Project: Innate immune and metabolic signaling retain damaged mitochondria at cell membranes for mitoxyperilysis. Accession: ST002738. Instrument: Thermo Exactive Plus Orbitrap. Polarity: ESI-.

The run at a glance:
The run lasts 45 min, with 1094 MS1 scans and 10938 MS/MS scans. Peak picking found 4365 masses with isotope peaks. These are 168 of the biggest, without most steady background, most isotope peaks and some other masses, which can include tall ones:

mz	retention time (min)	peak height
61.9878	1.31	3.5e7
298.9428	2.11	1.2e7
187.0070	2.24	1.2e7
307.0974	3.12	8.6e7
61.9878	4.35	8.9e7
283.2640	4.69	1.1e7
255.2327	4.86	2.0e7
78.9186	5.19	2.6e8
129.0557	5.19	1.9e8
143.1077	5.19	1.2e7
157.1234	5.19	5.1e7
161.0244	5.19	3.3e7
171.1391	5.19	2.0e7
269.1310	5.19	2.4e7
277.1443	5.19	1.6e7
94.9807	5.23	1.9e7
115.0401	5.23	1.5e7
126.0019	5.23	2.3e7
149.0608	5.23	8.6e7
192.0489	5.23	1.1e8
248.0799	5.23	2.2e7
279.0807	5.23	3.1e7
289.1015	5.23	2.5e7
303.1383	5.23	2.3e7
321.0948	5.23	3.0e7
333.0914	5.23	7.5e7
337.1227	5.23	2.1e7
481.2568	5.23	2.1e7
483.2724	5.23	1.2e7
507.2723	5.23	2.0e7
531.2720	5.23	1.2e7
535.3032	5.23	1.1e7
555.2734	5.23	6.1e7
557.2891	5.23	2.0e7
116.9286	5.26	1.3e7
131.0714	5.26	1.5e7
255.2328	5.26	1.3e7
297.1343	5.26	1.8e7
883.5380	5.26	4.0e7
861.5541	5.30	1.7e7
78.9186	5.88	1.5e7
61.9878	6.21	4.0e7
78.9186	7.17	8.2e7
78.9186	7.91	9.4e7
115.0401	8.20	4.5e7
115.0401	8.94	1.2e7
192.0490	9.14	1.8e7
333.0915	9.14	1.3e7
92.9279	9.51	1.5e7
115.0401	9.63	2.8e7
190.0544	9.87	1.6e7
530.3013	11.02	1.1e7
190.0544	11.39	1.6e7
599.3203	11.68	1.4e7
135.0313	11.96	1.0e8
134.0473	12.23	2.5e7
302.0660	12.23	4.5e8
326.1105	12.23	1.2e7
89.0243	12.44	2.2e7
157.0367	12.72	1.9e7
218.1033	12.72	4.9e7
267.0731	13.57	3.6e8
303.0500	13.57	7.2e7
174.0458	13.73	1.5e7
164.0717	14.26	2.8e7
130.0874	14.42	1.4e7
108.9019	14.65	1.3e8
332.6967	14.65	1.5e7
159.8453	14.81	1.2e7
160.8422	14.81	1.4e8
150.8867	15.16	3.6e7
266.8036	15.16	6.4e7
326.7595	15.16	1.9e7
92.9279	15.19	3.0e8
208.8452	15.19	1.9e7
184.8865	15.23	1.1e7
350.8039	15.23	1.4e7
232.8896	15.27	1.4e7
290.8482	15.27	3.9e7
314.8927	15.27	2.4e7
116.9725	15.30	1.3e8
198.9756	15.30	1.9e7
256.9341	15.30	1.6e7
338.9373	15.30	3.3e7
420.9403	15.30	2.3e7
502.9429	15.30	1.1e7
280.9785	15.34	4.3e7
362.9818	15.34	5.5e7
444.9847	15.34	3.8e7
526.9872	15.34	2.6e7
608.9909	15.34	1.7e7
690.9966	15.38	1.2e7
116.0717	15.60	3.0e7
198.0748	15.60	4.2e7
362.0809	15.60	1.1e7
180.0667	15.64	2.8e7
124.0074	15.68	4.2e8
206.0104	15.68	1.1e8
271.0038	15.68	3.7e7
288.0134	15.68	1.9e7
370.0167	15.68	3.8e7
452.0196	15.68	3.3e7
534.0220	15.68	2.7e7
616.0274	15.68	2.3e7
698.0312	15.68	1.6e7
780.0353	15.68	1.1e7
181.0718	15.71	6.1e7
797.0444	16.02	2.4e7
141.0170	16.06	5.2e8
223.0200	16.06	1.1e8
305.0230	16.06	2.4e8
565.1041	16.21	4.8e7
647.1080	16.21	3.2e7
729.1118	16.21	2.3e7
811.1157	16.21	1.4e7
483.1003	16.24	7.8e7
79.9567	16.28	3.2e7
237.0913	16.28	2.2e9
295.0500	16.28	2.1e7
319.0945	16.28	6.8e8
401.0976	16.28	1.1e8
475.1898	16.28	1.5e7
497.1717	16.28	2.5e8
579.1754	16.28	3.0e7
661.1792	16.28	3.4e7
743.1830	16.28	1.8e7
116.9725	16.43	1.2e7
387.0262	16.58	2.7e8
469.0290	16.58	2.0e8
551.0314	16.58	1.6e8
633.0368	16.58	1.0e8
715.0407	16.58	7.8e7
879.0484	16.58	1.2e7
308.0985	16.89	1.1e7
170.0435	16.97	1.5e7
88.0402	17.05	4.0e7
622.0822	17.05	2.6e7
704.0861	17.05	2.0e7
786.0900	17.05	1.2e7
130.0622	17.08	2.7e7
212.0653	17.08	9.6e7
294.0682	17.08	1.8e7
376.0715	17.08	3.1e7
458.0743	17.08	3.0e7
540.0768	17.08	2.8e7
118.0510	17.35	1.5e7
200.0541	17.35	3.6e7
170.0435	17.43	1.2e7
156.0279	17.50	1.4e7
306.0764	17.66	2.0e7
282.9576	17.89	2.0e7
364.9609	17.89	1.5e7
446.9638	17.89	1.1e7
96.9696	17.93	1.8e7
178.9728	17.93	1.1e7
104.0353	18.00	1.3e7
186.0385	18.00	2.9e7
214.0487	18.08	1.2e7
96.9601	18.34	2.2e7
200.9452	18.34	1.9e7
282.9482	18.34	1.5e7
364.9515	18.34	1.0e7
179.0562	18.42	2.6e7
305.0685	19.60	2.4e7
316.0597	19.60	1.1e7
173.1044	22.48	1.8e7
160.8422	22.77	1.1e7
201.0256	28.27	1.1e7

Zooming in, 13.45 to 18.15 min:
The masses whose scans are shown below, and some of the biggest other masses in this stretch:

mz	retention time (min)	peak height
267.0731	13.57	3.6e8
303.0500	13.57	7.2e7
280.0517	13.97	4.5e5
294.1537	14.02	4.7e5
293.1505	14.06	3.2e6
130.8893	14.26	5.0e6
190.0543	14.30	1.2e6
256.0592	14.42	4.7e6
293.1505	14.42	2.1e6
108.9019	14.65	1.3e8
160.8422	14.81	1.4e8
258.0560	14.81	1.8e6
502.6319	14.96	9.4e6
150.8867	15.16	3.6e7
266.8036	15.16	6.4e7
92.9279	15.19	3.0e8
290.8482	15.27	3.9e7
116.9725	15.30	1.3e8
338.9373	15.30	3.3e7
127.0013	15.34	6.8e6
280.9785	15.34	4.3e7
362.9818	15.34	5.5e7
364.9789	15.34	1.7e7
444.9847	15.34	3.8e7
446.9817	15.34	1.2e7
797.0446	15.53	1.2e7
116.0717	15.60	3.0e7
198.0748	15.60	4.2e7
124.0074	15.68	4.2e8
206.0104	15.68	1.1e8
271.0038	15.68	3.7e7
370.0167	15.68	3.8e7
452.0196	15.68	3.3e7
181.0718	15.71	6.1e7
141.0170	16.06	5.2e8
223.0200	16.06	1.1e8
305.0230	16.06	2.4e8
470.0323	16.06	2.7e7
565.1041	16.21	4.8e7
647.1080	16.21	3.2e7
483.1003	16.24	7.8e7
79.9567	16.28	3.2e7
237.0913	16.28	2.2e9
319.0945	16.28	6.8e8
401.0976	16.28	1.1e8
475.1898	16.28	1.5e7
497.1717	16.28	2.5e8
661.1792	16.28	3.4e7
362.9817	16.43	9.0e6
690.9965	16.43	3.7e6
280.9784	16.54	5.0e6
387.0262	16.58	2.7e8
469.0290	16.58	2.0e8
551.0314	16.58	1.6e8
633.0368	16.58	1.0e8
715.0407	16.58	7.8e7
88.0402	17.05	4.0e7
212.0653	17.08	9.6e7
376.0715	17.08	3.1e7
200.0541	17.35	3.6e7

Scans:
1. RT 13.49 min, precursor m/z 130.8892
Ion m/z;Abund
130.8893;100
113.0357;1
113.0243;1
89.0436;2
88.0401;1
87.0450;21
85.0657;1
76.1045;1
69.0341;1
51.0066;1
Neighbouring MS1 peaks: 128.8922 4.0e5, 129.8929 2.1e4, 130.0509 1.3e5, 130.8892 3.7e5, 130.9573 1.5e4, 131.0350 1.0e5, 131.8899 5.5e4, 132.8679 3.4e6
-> No confident match or formula.

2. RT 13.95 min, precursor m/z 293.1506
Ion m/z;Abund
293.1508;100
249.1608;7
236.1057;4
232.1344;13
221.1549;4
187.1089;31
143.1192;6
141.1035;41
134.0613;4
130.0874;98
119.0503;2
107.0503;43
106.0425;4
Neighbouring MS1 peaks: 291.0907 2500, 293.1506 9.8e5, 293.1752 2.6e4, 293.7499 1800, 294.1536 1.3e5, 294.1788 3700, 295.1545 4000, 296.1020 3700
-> [M-H]- of C15H22N2O4; a weak lead is H-Tyr-Leu-OH, CC(C)CC(NC(=O)C(N)Cc1ccc(O)cc1)C(=O)O or something close to it.
Fragment ions:
- 107.0503: C7H7O-
- 130.0874: C6H12NO2-
- 134.0613: C8H8NO-
- 141.1035: C7H13N2O-
- 143.1192: C7H15N2O-
- 187.1089: C8H15N2O3-
- 221.1549: C14H21O2- loss of CN2O2
- 232.1344: C14H18NO2- loss of CH3NO2
- 249.1608: C14H21N2O2- loss of CO2
- 293.1508: C15H21N2O4- precursor

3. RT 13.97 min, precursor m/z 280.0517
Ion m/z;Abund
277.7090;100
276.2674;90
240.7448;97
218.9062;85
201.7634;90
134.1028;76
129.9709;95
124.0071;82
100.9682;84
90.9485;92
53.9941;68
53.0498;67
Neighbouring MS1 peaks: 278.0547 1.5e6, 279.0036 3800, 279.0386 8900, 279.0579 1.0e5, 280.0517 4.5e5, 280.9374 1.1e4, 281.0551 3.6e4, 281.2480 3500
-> Likely inorganic or metal-containing ion.

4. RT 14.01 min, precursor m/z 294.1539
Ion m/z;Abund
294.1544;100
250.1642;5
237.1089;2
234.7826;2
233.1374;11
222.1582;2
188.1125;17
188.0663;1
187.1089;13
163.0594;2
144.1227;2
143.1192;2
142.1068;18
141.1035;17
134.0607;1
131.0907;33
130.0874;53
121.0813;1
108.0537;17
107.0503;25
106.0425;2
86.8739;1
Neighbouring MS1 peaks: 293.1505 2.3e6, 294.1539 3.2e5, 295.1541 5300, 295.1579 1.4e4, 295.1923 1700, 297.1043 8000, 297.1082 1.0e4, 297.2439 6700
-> [M-H]- of C15H22N2O4; a weak lead is H-Tyr-Leu-OH, CC(C)CC(NC(=O)C(N)Cc1ccc(O)cc1)C(=O)O or something close to it. Likely class: Carboxylic acids and derivatives. The selected precursor is its M+1 isotope peak.

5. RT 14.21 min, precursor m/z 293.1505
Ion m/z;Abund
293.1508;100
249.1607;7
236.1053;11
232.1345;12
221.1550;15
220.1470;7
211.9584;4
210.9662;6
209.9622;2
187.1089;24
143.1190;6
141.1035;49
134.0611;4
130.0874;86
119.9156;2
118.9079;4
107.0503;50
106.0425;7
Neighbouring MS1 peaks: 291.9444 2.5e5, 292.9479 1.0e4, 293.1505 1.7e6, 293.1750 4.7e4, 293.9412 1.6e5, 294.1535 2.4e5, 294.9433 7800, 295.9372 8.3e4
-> [M-H]- of C15H22N2O4; a weak lead is H-Tyr-Leu-OH, CC(C)CC(NC(=O)C(N)Cc1ccc(O)cc1)C(=O)O or something close to it.
Fragment ions:
- 107.0503: C7H7O-
- 130.0874: C6H12NO2-
- 134.0611: C8H8NO-
- 141.1035: C7H13N2O-
- 143.1190: C7H15N2O-
- 187.1089: C8H15N2O3-
- 221.1550: C14H21O2- loss of CN2O2
- 232.1345: C14H18NO2- loss of CH3NO2
- 236.1053: C13H16O4-•
- 249.1607: C14H21N2O2- loss of CO2
- 293.1508: C15H21N2O4- precursor

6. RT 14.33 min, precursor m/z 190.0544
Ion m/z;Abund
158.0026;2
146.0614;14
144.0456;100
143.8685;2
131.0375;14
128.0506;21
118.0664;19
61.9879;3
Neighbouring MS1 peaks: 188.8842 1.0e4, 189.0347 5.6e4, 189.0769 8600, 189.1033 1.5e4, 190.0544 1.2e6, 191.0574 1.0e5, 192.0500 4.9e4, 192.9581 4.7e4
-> Not annotated.

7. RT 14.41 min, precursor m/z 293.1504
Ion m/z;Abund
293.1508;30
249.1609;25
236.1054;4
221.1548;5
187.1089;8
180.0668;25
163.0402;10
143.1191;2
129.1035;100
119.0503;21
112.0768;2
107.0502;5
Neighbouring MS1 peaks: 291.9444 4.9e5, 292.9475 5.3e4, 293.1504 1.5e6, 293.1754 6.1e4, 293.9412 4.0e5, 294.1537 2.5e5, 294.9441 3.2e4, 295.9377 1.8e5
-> [M-H]- of C15H22N2O4; a weak lead is H-Leu-Tyr-OH, CC(C)CC(N)C(=O)NC(Cc1ccc(O)cc1)C(=O)O or something close to it.
Fragment ions:
- 107.0502: C7H7O-
- 119.0503: C8H7O-
- 129.1035: C6H13N2O-
- 163.0402: C9H7O3-
- 180.0668: C9H10NO3-
- 187.1089: C8H15N2O3-
- 221.1548: C14H21O2- loss of CN2O2
- 249.1609: C14H21N2O2- loss of CO2
- 293.1508: C15H21N2O4- precursor

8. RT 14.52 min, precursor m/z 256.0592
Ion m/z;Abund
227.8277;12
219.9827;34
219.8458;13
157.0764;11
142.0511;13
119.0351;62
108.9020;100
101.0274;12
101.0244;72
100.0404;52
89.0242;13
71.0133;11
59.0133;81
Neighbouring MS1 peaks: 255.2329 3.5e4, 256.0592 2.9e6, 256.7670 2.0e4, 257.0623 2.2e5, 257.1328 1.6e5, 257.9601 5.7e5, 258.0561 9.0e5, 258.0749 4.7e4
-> Likely formula C8H15NO6 ([M+Cl]-, ion C8H15ClNO6-). Likely class: Organooxygen compounds.
Fragment ions:
- 59.0133: C2H3O2-
- 71.0133: C3H3O2-
- 89.0242: C3H5O3-
- 100.0404: C4H6NO2-
- 101.0244: C4H5O3-
- 119.0351: C4H7O4-
- 142.0511: C6H8NO3-

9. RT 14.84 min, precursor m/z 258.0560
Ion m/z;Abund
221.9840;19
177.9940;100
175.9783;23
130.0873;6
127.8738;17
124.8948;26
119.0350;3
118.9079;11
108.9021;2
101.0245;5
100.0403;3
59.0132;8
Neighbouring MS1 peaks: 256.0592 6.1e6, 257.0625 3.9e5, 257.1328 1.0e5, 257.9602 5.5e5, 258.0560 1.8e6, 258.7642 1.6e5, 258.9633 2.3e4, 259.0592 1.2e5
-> Best ion formula, uncertain: C8H15ClNO6-. The selected precursor is its M+2 isotope peak.

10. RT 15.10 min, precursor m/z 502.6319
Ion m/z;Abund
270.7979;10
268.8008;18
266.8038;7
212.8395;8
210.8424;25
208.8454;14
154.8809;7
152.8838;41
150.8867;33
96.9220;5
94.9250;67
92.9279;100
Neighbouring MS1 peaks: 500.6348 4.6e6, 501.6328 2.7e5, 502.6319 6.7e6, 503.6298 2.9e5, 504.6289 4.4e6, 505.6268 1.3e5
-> Likely inorganic or metal-containing ion.

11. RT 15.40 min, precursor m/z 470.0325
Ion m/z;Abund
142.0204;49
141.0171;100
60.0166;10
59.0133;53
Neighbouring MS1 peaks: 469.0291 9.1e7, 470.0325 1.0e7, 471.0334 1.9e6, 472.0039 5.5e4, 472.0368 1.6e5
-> Likely magnesium adduct ion: MgC18H15O12Na-.

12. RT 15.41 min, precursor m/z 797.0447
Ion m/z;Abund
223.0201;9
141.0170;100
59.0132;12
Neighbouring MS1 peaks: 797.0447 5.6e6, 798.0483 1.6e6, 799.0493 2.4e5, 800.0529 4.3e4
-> Likely salt cluster ion: C20H30O20Na9-.

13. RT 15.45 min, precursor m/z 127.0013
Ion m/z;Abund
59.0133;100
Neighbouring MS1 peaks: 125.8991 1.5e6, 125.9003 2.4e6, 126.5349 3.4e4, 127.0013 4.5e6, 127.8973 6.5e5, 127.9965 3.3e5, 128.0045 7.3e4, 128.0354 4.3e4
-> Best ion formula, uncertain: C3H2F3O2-. Much of the strong signal is not assigned to this ion.

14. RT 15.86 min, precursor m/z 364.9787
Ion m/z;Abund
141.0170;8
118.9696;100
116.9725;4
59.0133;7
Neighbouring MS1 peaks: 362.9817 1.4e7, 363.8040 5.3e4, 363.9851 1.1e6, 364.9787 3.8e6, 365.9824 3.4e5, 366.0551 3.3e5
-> Likely inorganic or metal-containing ion.

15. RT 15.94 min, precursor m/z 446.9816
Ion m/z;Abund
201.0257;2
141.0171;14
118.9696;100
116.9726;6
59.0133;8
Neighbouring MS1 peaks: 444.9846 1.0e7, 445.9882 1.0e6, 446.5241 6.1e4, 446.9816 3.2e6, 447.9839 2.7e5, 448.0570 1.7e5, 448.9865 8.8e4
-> Likely inorganic or metal-containing ion.

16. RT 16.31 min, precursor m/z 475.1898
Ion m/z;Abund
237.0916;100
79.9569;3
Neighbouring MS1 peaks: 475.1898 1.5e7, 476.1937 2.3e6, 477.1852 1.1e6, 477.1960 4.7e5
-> Best ion formula, uncertain: C16H35N4O8S2-.

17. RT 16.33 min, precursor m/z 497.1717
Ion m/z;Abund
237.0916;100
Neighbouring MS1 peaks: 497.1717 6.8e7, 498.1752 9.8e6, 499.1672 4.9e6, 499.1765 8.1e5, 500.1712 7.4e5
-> Best ion formula, uncertain: C16H34N4NaO8S2-. Another ion of the same compound would help confirm this.

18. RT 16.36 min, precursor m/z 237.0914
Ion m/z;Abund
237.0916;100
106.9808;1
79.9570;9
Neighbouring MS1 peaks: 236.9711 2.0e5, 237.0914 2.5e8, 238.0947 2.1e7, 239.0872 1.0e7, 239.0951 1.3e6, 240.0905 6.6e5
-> 4-(2-Hydroxyethyl)-1-piperazineethanesulfonic acid, O=S(=O)(O)CCN1CCN(CCO)CC1; C8H18N2O4S, [M-H]-. No standard was run. Likely class: Diazinanes.
Possible structures for C8H18N2O4S [M-H]- (probability):
- 4-(2-Hydroxyethyl)-1-piperazineethanesulfonic acid, O=S(=O)(O)CCN1CCN(CCO)CC1, p=94%
- other, p=6%
Fragment ions:
- 106.9808: C2H3O3S-
- 237.0916: C8H17N2O4S- precursor

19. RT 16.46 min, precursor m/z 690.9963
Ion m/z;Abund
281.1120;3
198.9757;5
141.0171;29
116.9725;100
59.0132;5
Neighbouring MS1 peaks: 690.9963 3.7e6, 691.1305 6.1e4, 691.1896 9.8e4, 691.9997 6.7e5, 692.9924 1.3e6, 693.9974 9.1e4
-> Likely inorganic or metal-containing ion.

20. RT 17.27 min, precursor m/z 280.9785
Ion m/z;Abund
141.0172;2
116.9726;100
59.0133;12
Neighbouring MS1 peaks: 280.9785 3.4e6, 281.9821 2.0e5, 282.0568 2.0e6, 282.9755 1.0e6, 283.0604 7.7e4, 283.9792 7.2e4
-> Likely salt cluster ion: C6H9O6ClNa3-.

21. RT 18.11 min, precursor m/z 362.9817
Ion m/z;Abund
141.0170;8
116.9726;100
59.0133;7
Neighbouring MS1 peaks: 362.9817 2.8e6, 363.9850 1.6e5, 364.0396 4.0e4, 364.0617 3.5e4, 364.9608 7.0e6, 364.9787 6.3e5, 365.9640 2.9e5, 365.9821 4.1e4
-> Likely salt cluster ion: C8H12O8ClNa4-.

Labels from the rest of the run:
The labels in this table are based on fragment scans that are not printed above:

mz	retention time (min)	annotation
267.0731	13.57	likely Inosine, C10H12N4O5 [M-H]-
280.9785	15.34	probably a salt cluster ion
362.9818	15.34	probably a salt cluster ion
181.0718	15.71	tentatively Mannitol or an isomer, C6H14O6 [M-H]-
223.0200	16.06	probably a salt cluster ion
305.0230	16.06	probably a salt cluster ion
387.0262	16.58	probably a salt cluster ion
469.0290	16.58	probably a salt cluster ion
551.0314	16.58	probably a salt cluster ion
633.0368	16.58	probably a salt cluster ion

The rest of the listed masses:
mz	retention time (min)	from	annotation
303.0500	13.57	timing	probably [M+Cl]- of the molecule that gives 267.0731 (likely Inosine)
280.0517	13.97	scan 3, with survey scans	probably an isotope peak of 278.0547
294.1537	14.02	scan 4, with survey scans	probably an isotope peak of 293.1505
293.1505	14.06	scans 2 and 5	tentatively H-Tyr-Leu-OH or an isomer, C15H22N2O4 [M-H]-
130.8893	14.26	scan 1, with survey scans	probably an isotope peak of 128.8922
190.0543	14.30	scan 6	unknown
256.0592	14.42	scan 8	probably C8H15NO6 [M+Cl]-
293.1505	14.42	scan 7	tentatively H-Leu-Tyr-OH or an isomer, C15H22N2O4 [M-H]-
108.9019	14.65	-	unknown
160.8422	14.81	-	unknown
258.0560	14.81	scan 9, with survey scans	probably an isotope peak of 256.0591
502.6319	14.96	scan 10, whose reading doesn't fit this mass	unknown
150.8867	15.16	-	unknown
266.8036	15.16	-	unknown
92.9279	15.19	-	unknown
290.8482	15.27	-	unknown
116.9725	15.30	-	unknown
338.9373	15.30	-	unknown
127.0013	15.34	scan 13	tentatively C3H2F3O2- (the spectrum may be mixed)
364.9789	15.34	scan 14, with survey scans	probably an isotope peak of 362.9818
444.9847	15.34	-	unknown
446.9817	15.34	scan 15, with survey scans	probably an isotope peak of 444.9847
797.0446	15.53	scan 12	probably a salt cluster ion
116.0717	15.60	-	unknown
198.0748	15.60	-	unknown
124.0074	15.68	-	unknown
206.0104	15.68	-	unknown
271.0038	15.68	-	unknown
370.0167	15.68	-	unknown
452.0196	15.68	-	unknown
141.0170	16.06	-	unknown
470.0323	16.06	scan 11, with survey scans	probably an isotope peak of 469.0290
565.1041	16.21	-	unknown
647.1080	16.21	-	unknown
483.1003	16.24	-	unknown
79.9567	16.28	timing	probably an in-source fragment of the molecule that gives 237.0913 (C8H18N2O4S), usually a lab contaminant
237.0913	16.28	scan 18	4-(2-Hydroxyethyl)-1-piperazineethanesulfonic acid, C8H18N2O4S [M-H]-, usually a lab contaminant
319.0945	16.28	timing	probably [M-H+CH3COONa]- of the molecule that gives 237.0913 (C8H18N2O4S), usually a lab contaminant
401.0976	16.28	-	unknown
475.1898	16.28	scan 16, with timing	probably [2M-H]- of the molecule that gives 237.0913 (C8H18N2O4S), usually a lab contaminant
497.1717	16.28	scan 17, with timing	probably [2M+Na-2H]- of the molecule that gives 237.0913 (C8H18N2O4S), usually a lab contaminant
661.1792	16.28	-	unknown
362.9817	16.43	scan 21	probably a salt cluster ion
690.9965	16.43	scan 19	probably an inorganic or metal-containing ion
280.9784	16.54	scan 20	probably a salt cluster ion
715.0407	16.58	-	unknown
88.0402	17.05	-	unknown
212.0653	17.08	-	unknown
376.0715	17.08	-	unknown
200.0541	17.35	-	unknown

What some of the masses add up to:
- At 13.57 min, 2 masses probably come from one molecule, likely Inosine (C10H12N4O5): 267.0731 [M-H]- and 303.0500 [M+Cl]-.
- At 16.28 min, 5 masses probably come from one molecule, 4-(2-Hydroxyethyl)-1-piperazineethanesulfonic acid (C8H18N2O4S), usually a lab contaminant: 237.0913 [M-H]-, 319.0945 [M-H+CH3COONa]-, 475.1898 [2M-H]-, 497.1717 [2M+Na-2H]- and 79.9567 fragment.